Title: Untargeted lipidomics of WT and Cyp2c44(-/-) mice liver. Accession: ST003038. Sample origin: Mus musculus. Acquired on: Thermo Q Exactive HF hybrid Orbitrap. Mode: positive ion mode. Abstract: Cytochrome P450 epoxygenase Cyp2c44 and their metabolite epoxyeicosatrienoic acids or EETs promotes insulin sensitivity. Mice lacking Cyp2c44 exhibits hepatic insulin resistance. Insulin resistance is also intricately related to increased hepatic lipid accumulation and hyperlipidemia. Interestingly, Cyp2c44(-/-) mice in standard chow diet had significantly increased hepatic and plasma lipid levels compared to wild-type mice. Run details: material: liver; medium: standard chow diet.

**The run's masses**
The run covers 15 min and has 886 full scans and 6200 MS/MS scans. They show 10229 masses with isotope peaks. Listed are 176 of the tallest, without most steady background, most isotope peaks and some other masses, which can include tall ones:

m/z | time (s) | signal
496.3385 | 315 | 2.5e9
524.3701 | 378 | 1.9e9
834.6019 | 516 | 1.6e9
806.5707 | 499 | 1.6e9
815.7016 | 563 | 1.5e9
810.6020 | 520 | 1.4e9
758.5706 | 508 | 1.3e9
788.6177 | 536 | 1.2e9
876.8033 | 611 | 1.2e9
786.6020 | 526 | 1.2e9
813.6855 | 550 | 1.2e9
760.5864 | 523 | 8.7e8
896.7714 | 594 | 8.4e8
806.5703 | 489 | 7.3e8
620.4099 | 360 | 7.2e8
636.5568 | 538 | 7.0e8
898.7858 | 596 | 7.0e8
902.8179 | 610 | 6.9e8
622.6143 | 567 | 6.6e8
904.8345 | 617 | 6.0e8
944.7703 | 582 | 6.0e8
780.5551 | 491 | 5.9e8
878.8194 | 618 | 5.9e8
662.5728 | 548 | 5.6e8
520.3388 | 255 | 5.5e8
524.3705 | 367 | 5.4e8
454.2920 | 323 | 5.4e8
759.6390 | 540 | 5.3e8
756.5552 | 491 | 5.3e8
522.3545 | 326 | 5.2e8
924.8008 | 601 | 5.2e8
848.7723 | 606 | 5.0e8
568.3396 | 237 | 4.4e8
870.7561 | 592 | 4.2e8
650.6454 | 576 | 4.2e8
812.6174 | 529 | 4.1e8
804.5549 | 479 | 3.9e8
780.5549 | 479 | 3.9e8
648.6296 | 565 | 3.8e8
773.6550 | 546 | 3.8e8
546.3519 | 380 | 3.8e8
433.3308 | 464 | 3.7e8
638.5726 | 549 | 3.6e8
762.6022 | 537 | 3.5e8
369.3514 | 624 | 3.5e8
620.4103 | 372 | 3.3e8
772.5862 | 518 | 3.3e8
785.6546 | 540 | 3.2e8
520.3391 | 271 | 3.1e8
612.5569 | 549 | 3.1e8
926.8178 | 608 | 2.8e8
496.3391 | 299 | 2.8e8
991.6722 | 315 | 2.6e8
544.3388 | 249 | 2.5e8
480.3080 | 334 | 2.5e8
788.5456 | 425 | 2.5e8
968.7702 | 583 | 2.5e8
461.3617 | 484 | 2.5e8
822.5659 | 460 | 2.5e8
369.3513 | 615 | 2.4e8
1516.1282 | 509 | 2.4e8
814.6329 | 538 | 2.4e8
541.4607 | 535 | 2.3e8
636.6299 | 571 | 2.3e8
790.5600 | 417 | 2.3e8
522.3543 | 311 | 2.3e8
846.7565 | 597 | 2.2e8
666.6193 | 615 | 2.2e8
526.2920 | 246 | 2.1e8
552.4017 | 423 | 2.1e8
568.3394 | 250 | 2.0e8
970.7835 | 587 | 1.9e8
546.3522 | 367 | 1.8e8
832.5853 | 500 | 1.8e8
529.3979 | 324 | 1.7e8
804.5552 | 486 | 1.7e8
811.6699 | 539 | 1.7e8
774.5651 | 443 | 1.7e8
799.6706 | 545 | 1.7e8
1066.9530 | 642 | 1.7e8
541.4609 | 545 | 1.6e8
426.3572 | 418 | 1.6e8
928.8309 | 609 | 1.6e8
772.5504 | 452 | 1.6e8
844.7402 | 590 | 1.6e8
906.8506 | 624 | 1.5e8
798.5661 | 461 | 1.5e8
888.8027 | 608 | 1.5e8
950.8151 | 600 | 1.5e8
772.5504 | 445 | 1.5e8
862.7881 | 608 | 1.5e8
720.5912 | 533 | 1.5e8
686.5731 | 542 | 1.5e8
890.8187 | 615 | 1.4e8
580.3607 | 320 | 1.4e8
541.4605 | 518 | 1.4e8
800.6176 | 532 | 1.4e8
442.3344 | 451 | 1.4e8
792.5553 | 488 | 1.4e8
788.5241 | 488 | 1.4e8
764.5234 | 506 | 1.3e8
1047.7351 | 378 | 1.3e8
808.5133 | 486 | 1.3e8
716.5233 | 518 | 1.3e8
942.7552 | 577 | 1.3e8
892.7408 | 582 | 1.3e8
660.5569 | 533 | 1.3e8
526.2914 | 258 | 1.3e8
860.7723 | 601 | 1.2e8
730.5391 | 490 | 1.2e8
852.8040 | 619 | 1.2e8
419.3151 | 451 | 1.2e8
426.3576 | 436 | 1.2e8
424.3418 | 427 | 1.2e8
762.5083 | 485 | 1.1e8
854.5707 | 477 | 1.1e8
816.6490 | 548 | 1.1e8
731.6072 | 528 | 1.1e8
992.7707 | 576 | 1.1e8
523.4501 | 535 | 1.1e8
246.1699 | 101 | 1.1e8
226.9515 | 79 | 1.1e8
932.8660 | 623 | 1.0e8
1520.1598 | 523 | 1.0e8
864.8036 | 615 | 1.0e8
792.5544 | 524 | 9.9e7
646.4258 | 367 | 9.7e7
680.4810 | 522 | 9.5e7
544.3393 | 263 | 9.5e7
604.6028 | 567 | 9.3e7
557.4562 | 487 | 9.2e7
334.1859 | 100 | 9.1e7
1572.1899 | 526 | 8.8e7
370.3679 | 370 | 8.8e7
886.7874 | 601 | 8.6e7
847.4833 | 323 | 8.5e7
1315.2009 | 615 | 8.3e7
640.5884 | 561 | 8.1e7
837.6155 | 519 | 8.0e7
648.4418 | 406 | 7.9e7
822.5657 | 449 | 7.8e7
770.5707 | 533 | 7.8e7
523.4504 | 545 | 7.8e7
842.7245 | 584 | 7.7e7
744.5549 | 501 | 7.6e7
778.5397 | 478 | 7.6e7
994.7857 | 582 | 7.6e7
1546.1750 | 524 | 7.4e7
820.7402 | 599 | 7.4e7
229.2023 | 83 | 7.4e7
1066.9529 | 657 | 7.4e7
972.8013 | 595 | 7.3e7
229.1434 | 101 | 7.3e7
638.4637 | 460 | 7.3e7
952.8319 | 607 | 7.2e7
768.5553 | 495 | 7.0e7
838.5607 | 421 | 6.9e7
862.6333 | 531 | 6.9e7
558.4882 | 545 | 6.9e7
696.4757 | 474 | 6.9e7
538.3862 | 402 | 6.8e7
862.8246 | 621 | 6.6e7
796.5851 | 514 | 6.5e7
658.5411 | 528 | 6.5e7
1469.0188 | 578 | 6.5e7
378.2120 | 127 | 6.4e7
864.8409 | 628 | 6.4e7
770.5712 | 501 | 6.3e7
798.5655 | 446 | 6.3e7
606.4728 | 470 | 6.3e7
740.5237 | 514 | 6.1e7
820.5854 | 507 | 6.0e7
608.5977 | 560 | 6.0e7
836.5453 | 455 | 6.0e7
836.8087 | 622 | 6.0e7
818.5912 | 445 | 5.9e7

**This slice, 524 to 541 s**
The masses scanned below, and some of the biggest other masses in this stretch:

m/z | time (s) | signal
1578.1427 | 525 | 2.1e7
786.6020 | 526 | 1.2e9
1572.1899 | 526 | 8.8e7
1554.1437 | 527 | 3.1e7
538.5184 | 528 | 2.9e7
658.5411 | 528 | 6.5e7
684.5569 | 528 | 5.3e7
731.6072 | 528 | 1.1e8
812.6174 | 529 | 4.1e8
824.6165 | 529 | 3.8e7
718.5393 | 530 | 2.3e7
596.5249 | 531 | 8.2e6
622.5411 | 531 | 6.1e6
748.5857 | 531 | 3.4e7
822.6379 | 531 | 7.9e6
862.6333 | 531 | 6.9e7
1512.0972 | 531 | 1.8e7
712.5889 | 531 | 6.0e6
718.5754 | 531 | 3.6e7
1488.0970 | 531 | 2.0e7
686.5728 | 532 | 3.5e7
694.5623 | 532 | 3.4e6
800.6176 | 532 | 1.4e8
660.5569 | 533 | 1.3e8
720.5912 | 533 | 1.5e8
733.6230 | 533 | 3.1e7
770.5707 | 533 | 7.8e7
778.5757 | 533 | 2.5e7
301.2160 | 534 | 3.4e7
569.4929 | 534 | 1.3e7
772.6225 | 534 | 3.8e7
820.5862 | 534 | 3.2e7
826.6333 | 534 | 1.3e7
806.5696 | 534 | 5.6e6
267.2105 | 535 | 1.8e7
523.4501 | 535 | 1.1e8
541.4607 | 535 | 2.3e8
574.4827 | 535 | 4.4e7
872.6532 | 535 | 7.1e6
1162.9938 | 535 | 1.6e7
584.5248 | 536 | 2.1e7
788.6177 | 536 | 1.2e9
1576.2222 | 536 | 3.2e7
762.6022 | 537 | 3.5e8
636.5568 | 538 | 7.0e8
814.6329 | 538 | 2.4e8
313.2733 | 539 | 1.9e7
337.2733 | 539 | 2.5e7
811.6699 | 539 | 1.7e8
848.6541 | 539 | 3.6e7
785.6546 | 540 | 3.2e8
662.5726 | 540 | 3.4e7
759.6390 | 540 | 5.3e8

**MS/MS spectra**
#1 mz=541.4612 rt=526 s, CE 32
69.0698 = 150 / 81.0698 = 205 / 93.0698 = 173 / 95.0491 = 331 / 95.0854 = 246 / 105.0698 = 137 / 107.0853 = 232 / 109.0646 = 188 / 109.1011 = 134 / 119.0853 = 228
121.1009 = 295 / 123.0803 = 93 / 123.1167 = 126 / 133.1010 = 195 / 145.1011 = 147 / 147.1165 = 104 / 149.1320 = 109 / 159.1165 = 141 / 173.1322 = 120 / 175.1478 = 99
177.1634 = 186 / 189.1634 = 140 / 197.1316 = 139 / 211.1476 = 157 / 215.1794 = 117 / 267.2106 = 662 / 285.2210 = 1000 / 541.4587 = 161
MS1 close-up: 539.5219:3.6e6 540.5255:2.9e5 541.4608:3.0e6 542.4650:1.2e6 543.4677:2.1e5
The ion is C36H61O3+. Confidence 0.91.
Peak assignments:
  541.4587: C36H61O3+ precursor
  285.2210: C20H29O+
  267.2106: C20H27+
  215.1794: C16H23+
  211.1476: C16H19+
  197.1316: C15H17+
  189.1634: C14H21+
  177.1634: C13H21+
  175.1478: C13H19+
  173.1322: C13H17+
  159.1165: C12H15+
  149.1320: C11H17+
  147.1165: C11H15+
  145.1011: C11H13+
  133.1010: C10H13+
  119.0853: C9H11+
  109.1011: C8H13+
  109.0646: C7H9O+
  107.0853: C8H11+
  105.0698: C8H9+
  95.0854: C7H11+
  95.0491: C6H7O+
  93.0698: C7H9+
  81.0698: C6H9+
  69.0698: C5H9+
Structure candidates for C36H60O3 [M+H]+, most likely first:
  CCCCCCCCCCCCCCCC(=O)OCC=C(C)C=CC=C(C)C=CC12OC1(C)CCCC2(C)C (0.16)
  not listed (0.84)

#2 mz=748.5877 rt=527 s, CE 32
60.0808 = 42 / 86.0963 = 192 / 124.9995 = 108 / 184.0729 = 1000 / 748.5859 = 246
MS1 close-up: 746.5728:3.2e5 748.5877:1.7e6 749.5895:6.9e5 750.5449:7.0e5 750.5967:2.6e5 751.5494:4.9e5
PC 33:0, C41H82NO8P, [M+H]+; phosphatidylcholine by its class-specific fragments.
Peak assignments:
  748.5859: C41H83NO8P+ precursor
  184.0729: C5H15NO4P+
  124.9995: C2H6O4P+
  86.0963: C5H12N+
  60.0808: C3H10N+

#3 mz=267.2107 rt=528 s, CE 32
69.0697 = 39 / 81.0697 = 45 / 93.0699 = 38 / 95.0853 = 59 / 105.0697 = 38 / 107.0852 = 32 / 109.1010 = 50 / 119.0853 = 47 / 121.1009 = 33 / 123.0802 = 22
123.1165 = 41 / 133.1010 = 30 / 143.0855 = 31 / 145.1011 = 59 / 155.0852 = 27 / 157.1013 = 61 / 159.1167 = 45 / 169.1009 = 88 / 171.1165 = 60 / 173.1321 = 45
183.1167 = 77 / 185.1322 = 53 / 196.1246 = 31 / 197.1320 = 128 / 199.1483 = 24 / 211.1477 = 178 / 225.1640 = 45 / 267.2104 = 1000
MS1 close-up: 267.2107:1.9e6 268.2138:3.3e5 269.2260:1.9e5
Comes out with scan 1, whose fragments include this mass, so it may be a piece formed before the scan. From this scan alone: The ion is C20H27+. Confidence 1.00.
Peak assignments:
  267.2104: C20H27+ precursor
  225.1640: C17H21+ (loss of C3H6)
  211.1477: C16H19+ (loss of C4H8)
  199.1483: C15H19+ (loss of C5H8)
  197.1320: C15H17+ (loss of C5H10)
  196.1246: C15H16+•
  185.1322: C14H17+ (loss of C6H10)
  183.1167: C14H15+ (loss of C6H12)
  173.1321: C13H17+ (loss of C7H10)
  171.1165: C13H15+ (loss of C7H12)
  169.1009: C13H13+ (loss of C7H14)
  159.1167: C12H15+ (loss of C8H12)
  157.1013: C12H13+ (loss of C8H14)
  155.0852: C12H11+ (loss of C8H16)
  145.1011: C11H13+ (loss of C9H14)
  143.0855: C11H11+ (loss of C9H16)
  133.1010: C10H13+ (loss of C10H14)
  119.0853: C9H11+ (loss of C11H16)
  109.1010: C8H13+ (loss of C12H14)
  107.0852: C8H11+ (loss of C12H16)
  105.0697: C8H9+ (loss of C12H18)
  95.0853: C7H11+ (loss of C13H16)
  93.0699: C7H9+ (loss of C13H18)
  81.0697: C6H9+ (loss of C14H18)
  69.0697: C5H9+ (loss of C15H18)

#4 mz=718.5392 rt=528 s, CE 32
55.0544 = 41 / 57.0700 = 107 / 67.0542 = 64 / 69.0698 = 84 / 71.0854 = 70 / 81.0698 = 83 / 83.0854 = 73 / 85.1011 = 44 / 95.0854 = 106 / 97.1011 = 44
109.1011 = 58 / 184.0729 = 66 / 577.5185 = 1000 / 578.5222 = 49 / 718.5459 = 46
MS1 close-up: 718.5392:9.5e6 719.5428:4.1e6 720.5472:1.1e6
The ion is C39H77NO8P+. Confidence 1.00.
Peak assignments:
  577.5185: C37H69O4+ (loss of C2H8NO4P)
  184.0729: C5H15NO4P+
  109.1011: C8H13+
  97.1011: C7H13+
  95.0854: C7H11+
  85.1011: C6H13+
  83.0854: C6H11+
  81.0698: C6H9+
  71.0854: C5H11+
  69.0698: C5H9+
  67.0542: C5H7+
  57.0700: C4H9+
  55.0544: C4H7+

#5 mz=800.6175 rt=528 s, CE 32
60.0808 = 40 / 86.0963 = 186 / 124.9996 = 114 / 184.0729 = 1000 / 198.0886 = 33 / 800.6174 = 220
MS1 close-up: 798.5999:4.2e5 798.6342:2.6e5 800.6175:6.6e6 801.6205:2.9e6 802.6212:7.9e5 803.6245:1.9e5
The ion is C45H87NO8P+. Confidence 1.00.
Peak assignments:
  800.6174: C45H87NO8P+ precursor
  184.0729: C5H15NO4P+
  124.9996: C2H6O4P+
  86.0963: C5H12N+
  60.0808: C3H10N+

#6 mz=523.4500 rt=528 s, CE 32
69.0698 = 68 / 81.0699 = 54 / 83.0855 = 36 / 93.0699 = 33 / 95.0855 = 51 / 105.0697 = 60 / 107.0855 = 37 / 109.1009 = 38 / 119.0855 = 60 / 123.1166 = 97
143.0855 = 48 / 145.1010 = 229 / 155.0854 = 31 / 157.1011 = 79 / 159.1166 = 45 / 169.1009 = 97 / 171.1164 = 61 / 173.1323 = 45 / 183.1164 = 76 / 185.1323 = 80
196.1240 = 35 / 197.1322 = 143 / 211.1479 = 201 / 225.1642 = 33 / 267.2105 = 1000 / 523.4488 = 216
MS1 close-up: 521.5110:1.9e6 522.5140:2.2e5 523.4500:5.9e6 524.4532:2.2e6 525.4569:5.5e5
The ion is C36H59O2+. Confidence 0.96.
Peak assignments:
  523.4488: C36H59O2+ precursor
  267.2105: C20H27+
  211.1479: C16H19+
  197.1322: C15H17+
  185.1323: C14H17+
  183.1164: C14H15+
  173.1323: C13H17+
  171.1164: C13H15+
  169.1009: C13H13+
  159.1166: C12H15+
  157.1011: C12H13+
  145.1010: C11H13+
  143.0855: C11H11+
  119.0855: C9H11+
  105.0697: C8H9+
  95.0855: C7H11+
  81.0699: C6H9+
  69.0698: C5H9+
Structure candidates, most likely first:
  CCCCCCCCCCCCCCCC(=O)OCC=C(C)C=CC=C(C)C#CC1=C(C)CCCC1(C)C as [M+H]+ (in silico) (0.07)
  CCCCCCCCCCCCCCCC(=O)OCC=C(C)C(O)C#CC(C)=CCC1=C(C)CCCC1(C)C as [M+H-H2O]+ (0.03)
  not listed (0.90)

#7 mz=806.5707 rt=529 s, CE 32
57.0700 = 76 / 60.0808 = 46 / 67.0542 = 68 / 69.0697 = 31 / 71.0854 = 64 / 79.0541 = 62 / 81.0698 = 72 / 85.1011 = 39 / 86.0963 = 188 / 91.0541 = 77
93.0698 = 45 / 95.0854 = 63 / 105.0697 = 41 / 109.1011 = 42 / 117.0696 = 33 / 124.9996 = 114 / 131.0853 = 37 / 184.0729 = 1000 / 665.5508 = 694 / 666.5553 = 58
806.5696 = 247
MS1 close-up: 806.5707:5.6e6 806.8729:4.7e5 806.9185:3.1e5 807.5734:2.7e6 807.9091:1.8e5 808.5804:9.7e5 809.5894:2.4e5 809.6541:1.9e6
The ion is C46H81NO8P+. Confidence 0.99.
Peak assignments:
  806.5696: C46H81NO8P+ precursor
  665.5508: C44H73O4+ (loss of C2H8NO4P)
  184.0729: C5H15NO4P+
  124.9996: C2H6O4P+
  109.1011: C8H13+
  105.0697: C8H9+
  95.0854: C7H11+
  93.0698: C7H9+
  91.0541: C7H7+
  86.0963: C5H12N+
  81.0698: C6H9+
  79.0541: C6H7+
  71.0854: C5H11+
  67.0542: C5H7+
  60.0808: C3H10N+
  57.0700: C4H9+

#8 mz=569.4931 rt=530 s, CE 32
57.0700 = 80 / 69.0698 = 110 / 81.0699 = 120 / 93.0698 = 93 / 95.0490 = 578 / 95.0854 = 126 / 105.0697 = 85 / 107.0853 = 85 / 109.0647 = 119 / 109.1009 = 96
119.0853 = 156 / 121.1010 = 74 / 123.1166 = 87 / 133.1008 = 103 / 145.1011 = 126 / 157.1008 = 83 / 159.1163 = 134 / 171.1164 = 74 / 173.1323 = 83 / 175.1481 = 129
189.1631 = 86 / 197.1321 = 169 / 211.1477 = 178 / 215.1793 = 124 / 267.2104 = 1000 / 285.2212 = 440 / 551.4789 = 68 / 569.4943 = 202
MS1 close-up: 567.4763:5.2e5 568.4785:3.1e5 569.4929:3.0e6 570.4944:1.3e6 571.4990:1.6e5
Ion formula probably C38H65O3+. Confidence 0.86.
Peak assignments:
  569.4943: C38H65O3+ precursor
  551.4789: C38H63O2+ (loss of H2O)
  285.2212: C20H29O+
  267.2104: C20H27+
  215.1793: C16H23+
  211.1477: C16H19+
  197.1321: C15H17+
  189.1631: C14H21+
  175.1481: C13H19+
  173.1323: C13H17+
  171.1164: C13H15+
  159.1163: C12H15+
  157.1008: C12H13+
  145.1011: C11H13+
  133.1008: C10H13+
  119.0853: C9H11+
  109.1009: C8H13+
  109.0647: C7H9O+
  107.0853: C8H11+
  105.0697: C8H9+
  95.0854: C7H11+
  95.0490: C6H7O+
  93.0698: C7H9+
  81.0699: C6H9+
  69.0698: C5H9+
  57.0700: C4H9+

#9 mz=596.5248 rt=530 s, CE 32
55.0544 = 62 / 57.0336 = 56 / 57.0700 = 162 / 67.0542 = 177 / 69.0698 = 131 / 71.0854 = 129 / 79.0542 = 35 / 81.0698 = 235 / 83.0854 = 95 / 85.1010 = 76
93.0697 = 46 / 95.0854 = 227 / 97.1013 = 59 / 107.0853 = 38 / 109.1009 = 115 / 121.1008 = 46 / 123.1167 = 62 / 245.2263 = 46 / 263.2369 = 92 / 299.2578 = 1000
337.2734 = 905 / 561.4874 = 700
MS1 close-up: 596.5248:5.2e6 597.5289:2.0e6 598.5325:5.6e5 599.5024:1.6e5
Fragments are those of a diacylglycerol. Mass fits DG 15:0_18:2, C36H66O5, as [M+NH4]+.
Peak assignments:
  561.4874: C36H65O4+ (loss of H2O + NH3)
  337.2734: C21H37O3+
  299.2578: C18H35O3+
  263.2369: C18H31O+
  245.2263: C18H29+
  109.1009: C8H13+
  97.1013: C7H13+
  95.0854: C7H11+
  93.0697: C7H9+
  85.1010: C6H13+
  83.0854: C6H11+
  81.0698: C6H9+
  71.0854: C5H11+
  69.0698: C5H9+
  67.0542: C5H7+
  57.0700: C4H9+
  57.0336: C3H5O+
  55.0544: C4H7+

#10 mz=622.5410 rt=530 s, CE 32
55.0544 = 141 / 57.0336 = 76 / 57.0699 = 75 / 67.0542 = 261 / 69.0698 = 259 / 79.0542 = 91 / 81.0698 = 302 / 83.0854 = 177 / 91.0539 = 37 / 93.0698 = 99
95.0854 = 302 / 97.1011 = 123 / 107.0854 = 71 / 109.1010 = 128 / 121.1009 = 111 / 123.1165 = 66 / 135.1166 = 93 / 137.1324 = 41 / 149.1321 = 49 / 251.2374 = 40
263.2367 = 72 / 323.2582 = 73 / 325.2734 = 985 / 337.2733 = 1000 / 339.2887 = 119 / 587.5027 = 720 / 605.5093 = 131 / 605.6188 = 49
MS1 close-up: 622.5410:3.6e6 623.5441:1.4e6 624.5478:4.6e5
Level 3: DG 17:1_18:2 | C38H68O5 | [M+NH4]+.
Peak assignments:
  605.5093: C38H69O5+ (loss of NH3)
  587.5027: C38H67O4+ (loss of H2O + NH3)
  339.2887: C21H39O3+
  337.2733: C21H37O3+
  325.2734: C20H37O3+
  323.2582: C20H35O3+
  263.2367: C18H31O+
  149.1321: C11H17+
  137.1324: C10H17+
  135.1166: C10H15+
  109.1010: C8H13+
  107.0854: C8H11+
  97.1011: C7H13+
  95.0854: C7H11+
  93.0698: C7H9+
  83.0854: C6H11+
  81.0698: C6H9+
  79.0542: C6H7+
  69.0698: C5H9+
  67.0542: C5H7+
  57.0699: C4H9+
  57.0336: C3H5O+
  55.0544: C4H7+

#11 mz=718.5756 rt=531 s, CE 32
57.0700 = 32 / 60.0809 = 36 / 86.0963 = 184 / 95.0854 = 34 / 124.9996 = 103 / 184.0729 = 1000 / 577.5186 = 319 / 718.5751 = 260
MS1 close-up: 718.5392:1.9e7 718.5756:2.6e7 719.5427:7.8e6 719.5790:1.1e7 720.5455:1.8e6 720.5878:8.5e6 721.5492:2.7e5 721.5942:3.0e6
Lipid: PC O-32:1 (C40H80NO7P, [M+H]+).
Peak assignments:
  718.5751: C40H81NO7P+ precursor
  577.5186: C37H69O4+
  184.0729: C5H15NO4P+
  124.9996: C2H6O4P+
  86.0963: C5H12N+

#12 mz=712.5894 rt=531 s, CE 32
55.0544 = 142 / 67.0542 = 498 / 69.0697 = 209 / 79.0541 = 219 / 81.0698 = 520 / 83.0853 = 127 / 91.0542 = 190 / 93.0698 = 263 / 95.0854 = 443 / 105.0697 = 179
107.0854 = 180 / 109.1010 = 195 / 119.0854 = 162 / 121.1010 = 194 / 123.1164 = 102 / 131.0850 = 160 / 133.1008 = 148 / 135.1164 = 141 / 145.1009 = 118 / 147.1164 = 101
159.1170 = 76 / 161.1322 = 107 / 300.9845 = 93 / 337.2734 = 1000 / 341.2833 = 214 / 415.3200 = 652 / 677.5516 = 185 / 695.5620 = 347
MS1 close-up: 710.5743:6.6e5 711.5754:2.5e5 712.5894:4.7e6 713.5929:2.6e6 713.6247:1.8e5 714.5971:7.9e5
Lipid: DG 18:2_24:5 (C45H74O5, [M+NH4]+).
Peak assignments:
  695.5620: C45H75O5+ (loss of NH3)
  677.5516: C45H73O4+ (loss of H2O + NH3)
  415.3200: C27H43O3+
  341.2833: C24H37O+
  337.2734: C21H37O3+
  161.1322: C12H17+
  159.1170: C12H15+
  147.1164: C11H15+
  145.1009: C11H13+
  135.1164: C10H15+
  133.1008: C10H13+
  131.0850: C10H11+
  119.0854: C9H11+
  109.1010: C8H13+
  107.0854: C8H11+
  105.0697: C8H9+
  95.0854: C7H11+
  93.0698: C7H9+
  91.0542: C7H7+
  83.0853: C6H11+
  81.0698: C6H9+
  79.0541: C6H7+
  69.0697: C5H9+
  67.0542: C5H7+
  55.0544: C4H7+

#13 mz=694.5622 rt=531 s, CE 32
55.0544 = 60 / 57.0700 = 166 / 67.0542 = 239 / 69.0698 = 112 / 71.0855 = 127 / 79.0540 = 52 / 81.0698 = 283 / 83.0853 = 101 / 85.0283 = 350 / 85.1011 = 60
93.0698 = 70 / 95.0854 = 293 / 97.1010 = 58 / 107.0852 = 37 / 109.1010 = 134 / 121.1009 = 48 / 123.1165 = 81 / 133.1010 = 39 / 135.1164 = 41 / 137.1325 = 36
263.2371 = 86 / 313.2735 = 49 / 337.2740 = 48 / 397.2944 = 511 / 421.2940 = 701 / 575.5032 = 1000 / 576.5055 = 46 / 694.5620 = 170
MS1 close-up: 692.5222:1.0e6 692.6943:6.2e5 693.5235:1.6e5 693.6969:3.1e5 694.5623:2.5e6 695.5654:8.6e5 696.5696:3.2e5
Ion formula probably C41H76NO7+.
Peak assignments:
  694.5620: C41H76NO7+ precursor
  575.5032: C37H67O4+ (loss of C4H9NO3)
  421.2940: C25H41O5+
  397.2944: C23H41O5+
  337.2740: C21H37O3+
  313.2735: C19H37O3+
  263.2371: C18H31O+
  135.1164: C10H15+
  109.1010: C8H13+
  97.1010: C7H13+
  95.0854: C7H11+
  93.0698: C7H9+
  85.1011: C6H13+
  85.0283: C4H5O2+
  83.0853: C6H11+
  81.0698: C6H9+
  79.0540: C6H7+
  71.0855: C5H11+
  69.0698: C5H9+
  67.0542: C5H7+
  57.0700: C4H9+
  55.0544: C4H7+

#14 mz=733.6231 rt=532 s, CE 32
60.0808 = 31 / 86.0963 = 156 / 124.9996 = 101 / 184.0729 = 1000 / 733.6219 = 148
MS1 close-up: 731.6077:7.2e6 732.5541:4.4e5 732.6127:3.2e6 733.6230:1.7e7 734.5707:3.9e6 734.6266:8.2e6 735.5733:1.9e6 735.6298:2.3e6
Lipid: SM 36:0;O2 (C41H85N2O6P, [M+H]+).
Peak assignments:
  733.6219: C41H86N2O6P+ precursor
  184.0729: C5H15NO4P+
  124.9996: C2H6O4P+
  86.0963: C5H12N+

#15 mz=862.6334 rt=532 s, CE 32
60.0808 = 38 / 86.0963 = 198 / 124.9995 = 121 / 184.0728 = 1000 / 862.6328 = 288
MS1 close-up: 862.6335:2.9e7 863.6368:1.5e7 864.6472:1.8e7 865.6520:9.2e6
Fragments are those of a phosphatidylcholine. Mass fits PC 42:6, C50H88NO8P, as [M+H]+.
Peak assignments:
  862.6328: C50H89NO8P+ precursor
  184.0728: C5H15NO4P+
  124.9995: C2H6O4P+
  86.0963: C5H12N+

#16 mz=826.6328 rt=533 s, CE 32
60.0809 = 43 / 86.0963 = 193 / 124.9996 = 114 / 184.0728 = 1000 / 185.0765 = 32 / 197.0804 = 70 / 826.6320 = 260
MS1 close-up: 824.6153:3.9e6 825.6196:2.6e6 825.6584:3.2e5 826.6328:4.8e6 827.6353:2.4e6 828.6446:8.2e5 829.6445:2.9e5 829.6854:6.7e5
Ion formula probably C47H89NO8P+. Confidence 0.87. Class: Glycerophospholipids.
Peak assignments:
  826.6320: C47H89NO8P+ precursor
  197.0804: C10H13O4+
  184.0728: C5H15NO4P+
  124.9996: C2H6O4P+
  86.0963: C5H12N+
  60.0809: C3H10N+

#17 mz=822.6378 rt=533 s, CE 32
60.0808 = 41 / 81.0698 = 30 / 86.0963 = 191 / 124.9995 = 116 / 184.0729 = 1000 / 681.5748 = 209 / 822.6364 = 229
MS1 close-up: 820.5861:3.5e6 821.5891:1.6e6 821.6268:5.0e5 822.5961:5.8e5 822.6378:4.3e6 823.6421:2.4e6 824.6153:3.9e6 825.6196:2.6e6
ether phosphatidylcholine; PC O-40:5; C48H88NO7P; [M+H]+. Sum composition; the individual chains are not resolved.
Peak assignments:
  822.6364: C48H89NO7P+ precursor
  184.0729: C5H15NO4P+
  124.9995: C2H6O4P+
  86.0963: C5H12N+
  60.0808: C3H10N+

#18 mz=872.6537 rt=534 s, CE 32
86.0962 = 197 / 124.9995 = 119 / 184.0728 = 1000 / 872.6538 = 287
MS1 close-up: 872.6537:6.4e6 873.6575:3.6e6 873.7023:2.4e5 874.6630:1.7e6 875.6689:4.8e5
Ion formula probably C50H92NNaO7P+. Another ion of the same compound would help confirm this. Confidence 0.59.
Peak assignments:
  872.6538: C50H92NNaO7P+ precursor
  86.0962: C5H12N+

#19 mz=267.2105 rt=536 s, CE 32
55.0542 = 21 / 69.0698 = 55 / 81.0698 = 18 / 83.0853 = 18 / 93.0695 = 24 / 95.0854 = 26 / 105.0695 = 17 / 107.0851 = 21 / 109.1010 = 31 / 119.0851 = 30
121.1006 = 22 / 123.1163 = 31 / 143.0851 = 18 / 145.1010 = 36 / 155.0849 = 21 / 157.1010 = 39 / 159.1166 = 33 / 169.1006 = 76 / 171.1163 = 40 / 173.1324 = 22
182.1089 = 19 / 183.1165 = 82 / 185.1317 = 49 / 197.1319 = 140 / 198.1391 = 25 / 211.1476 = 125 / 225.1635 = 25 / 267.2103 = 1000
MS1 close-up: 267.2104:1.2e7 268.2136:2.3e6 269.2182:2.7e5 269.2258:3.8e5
Elutes with scan 1, whose fragments include this mass, so it may be a piece formed before the scan. From this scan alone: The ion is C20H27+. Confidence 1.00.
Peak assignments:
  267.2103: C20H27+ precursor
  225.1635: C17H21+ (loss of C3H6)
  211.1476: C16H19+ (loss of C4H8)
  198.1391: C15H18+•
  197.1319: C15H17+ (loss of C5H10)
  185.1317: C14H17+ (loss of C6H10)
  183.1165: C14H15+ (loss of C6H12)
  182.1089: C14H14+•
  173.1324: C13H17+ (loss of C7H10)
  171.1163: C13H15+ (loss of C7H12)
  169.1006: C13H13+ (loss of C7H14)
  159.1166: C12H15+ (loss of C8H12)
  157.1010: C12H13+ (loss of C8H14)
  155.0849: C12H11+ (loss of C8H16)
  145.1010: C11H13+ (loss of C9H14)
  143.0851: C11H11+ (loss of C9H16)
  119.0851: C9H11+ (loss of C11H16)
  109.1010: C8H13+ (loss of C12H14)
  107.0851: C8H11+ (loss of C12H16)
  105.0695: C8H9+ (loss of C12H18)
  95.0854: C7H11+ (loss of C13H16)
  93.0695: C7H9+ (loss of C13H18)
  83.0853: C6H11+ (loss of C14H16)
  81.0698: C6H9+ (loss of C14H18)
  69.0698: C5H9+ (loss of C15H18)
  55.0542: C4H7+

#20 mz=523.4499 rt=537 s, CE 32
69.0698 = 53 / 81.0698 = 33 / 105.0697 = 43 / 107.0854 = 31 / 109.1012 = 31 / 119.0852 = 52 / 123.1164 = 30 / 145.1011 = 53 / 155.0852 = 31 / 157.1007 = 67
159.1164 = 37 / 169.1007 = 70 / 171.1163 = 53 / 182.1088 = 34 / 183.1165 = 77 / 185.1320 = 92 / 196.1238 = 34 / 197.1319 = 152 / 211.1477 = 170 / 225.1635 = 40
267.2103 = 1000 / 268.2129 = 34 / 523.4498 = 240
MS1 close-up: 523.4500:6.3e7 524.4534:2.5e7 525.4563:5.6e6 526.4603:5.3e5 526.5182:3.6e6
The ion is C36H59O2+. Confidence 0.96.
Peak assignments:
  523.4498: C36H59O2+ precursor
  267.2103: C20H27+
  225.1635: C17H21+
  211.1477: C16H19+
  197.1319: C15H17+
  185.1320: C14H17+
  183.1165: C14H15+
  171.1163: C13H15+
  169.1007: C13H13+
  157.1007: C12H13+
  145.1011: C11H13+
  119.0852: C9H11+
  105.0697: C8H9+
  69.0698: C5H9+
Structure candidates, most likely first:
  CCCCCCCCCCCCCCCC(=O)OCC=C(C)C=CC=C(C)C#CC1=C(C)CCCC1(C)C as [M+H]+ (in silico) (0.07)
  CCCCCCCCCCCCCCCC(=O)OCC=C(C)C(O)C#CC(C)=CCC1=C(C)CCCC1(C)C as [M+H-H2O]+ (0.03)
  not listed (0.90)

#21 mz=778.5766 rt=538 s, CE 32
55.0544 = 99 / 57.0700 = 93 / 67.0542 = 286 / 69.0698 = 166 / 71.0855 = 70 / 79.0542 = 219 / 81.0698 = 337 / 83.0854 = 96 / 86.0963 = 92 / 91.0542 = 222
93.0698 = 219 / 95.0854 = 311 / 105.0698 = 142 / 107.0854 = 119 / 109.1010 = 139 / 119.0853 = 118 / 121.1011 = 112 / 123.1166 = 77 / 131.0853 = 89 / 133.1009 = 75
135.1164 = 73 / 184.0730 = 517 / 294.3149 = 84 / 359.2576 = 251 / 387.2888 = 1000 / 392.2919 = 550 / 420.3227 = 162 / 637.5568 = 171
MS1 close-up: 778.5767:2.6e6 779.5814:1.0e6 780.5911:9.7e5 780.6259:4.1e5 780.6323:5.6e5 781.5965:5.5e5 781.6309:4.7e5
The ion is C45H81NO7P+. Confidence 0.98. Class: Glycerophospholipids. This scan alone may not settle the call.
Peak assignments:
  637.5568: C43H73O3+ (loss of C2H8NO4P)
  387.2888: C25H39O3+
  359.2576: C23H35O3+
  294.3149: C20H40N+
  184.0730: C5H15NO4P+
  135.1164: C10H15+
  133.1009: C10H13+
  131.0853: C10H11+
  119.0853: C9H11+
  109.1010: C8H13+
  107.0854: C8H11+
  105.0698: C8H9+
  95.0854: C7H11+
  93.0698: C7H9+
  91.0542: C7H7+
  86.0963: C5H12N+
  83.0854: C6H11+
  81.0698: C6H9+
  79.0542: C6H7+
  71.0855: C5H11+
  69.0698: C5H9+
  67.0542: C5H7+
  57.0700: C4H9+
  55.0544: C4H7+

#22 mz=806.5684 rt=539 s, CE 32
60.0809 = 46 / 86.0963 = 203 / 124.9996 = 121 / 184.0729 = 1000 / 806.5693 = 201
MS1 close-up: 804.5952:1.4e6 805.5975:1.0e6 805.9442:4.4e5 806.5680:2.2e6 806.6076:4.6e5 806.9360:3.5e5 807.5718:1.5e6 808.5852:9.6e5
phosphatidylcholine; PC 38:6; C46H80NO8P; [M+H]+.
Peak assignments:
  806.5693: C46H81NO8P+ precursor
  184.0729: C5H15NO4P+
  124.9996: C2H6O4P+
  86.0963: C5H12N+
  60.0809: C3H10N+

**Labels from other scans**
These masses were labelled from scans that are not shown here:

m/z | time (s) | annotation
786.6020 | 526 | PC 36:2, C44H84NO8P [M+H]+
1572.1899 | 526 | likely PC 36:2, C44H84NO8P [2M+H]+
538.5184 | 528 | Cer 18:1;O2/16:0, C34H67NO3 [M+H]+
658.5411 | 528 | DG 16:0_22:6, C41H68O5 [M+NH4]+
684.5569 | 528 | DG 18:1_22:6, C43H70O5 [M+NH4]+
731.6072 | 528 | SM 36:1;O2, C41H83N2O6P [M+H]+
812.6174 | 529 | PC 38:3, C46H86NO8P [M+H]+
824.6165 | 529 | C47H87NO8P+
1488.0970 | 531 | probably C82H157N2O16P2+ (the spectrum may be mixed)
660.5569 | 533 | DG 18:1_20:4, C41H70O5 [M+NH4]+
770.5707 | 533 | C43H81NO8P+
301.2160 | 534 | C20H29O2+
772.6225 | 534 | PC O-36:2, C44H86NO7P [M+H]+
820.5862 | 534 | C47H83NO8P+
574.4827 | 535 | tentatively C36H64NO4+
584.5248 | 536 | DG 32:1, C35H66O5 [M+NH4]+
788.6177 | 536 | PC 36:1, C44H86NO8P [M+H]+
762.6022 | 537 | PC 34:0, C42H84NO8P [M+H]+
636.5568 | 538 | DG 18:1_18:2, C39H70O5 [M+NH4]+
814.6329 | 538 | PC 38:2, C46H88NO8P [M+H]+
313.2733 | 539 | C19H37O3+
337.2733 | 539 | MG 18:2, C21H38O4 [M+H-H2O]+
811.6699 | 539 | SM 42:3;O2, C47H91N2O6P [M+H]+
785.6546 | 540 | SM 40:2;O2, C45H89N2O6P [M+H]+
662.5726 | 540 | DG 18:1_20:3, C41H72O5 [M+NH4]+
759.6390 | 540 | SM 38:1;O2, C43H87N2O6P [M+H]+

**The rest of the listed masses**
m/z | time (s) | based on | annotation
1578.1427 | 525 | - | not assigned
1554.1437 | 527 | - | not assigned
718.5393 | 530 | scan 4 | C39H77NO8P+
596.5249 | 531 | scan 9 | DG 15:0_18:2, C36H66O5 [M+NH4]+
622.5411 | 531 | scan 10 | DG 17:1_18:2, C38H68O5 [M+NH4]+
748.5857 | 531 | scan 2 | PC 33:0, C41H82NO8P [M+H]+
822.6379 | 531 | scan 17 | PC O-40:5, C48H88NO7P [M+H]+
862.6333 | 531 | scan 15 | PC 42:6, C50H88NO8P [M+H]+
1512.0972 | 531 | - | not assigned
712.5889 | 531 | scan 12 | DG 18:2_24:5, C45H74O5 [M+NH4]+
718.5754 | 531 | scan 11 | PC O-32:1, C40H80NO7P [M+H]+
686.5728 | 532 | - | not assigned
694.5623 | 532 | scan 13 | tentatively C41H76NO7+
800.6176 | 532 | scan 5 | C45H87NO8P+
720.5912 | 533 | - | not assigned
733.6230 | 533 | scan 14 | SM 36:0;O2, C41H85N2O6P [M+H]+
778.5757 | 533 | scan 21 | probably C45H81NO7P+
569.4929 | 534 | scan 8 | tentatively C38H65O3+
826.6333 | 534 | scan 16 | tentatively C47H89NO8P+
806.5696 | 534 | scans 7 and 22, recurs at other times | PC 38:6, C46H80NO8P [M+H]+ (perhaps background, or a peak's tail)
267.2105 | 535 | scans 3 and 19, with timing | C20H27+, probably an in-source fragment of the molecule that gives 541.4607 (C36H61O3+)
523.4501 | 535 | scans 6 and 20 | C36H59O2+
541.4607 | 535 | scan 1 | C36H61O3+
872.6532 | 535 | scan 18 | tentatively C50H92NNaO7P+
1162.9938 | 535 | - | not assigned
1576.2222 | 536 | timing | probably [2M+H]+ of the molecule that gives 788.6177 (PC 36:1)
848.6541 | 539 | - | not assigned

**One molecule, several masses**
- At 536 s, 2 masses probably come from one molecule, PC 36:1 (C44H86NO8P): 788.6177 [M+H]+ and 1576.2222 [2M+H]+.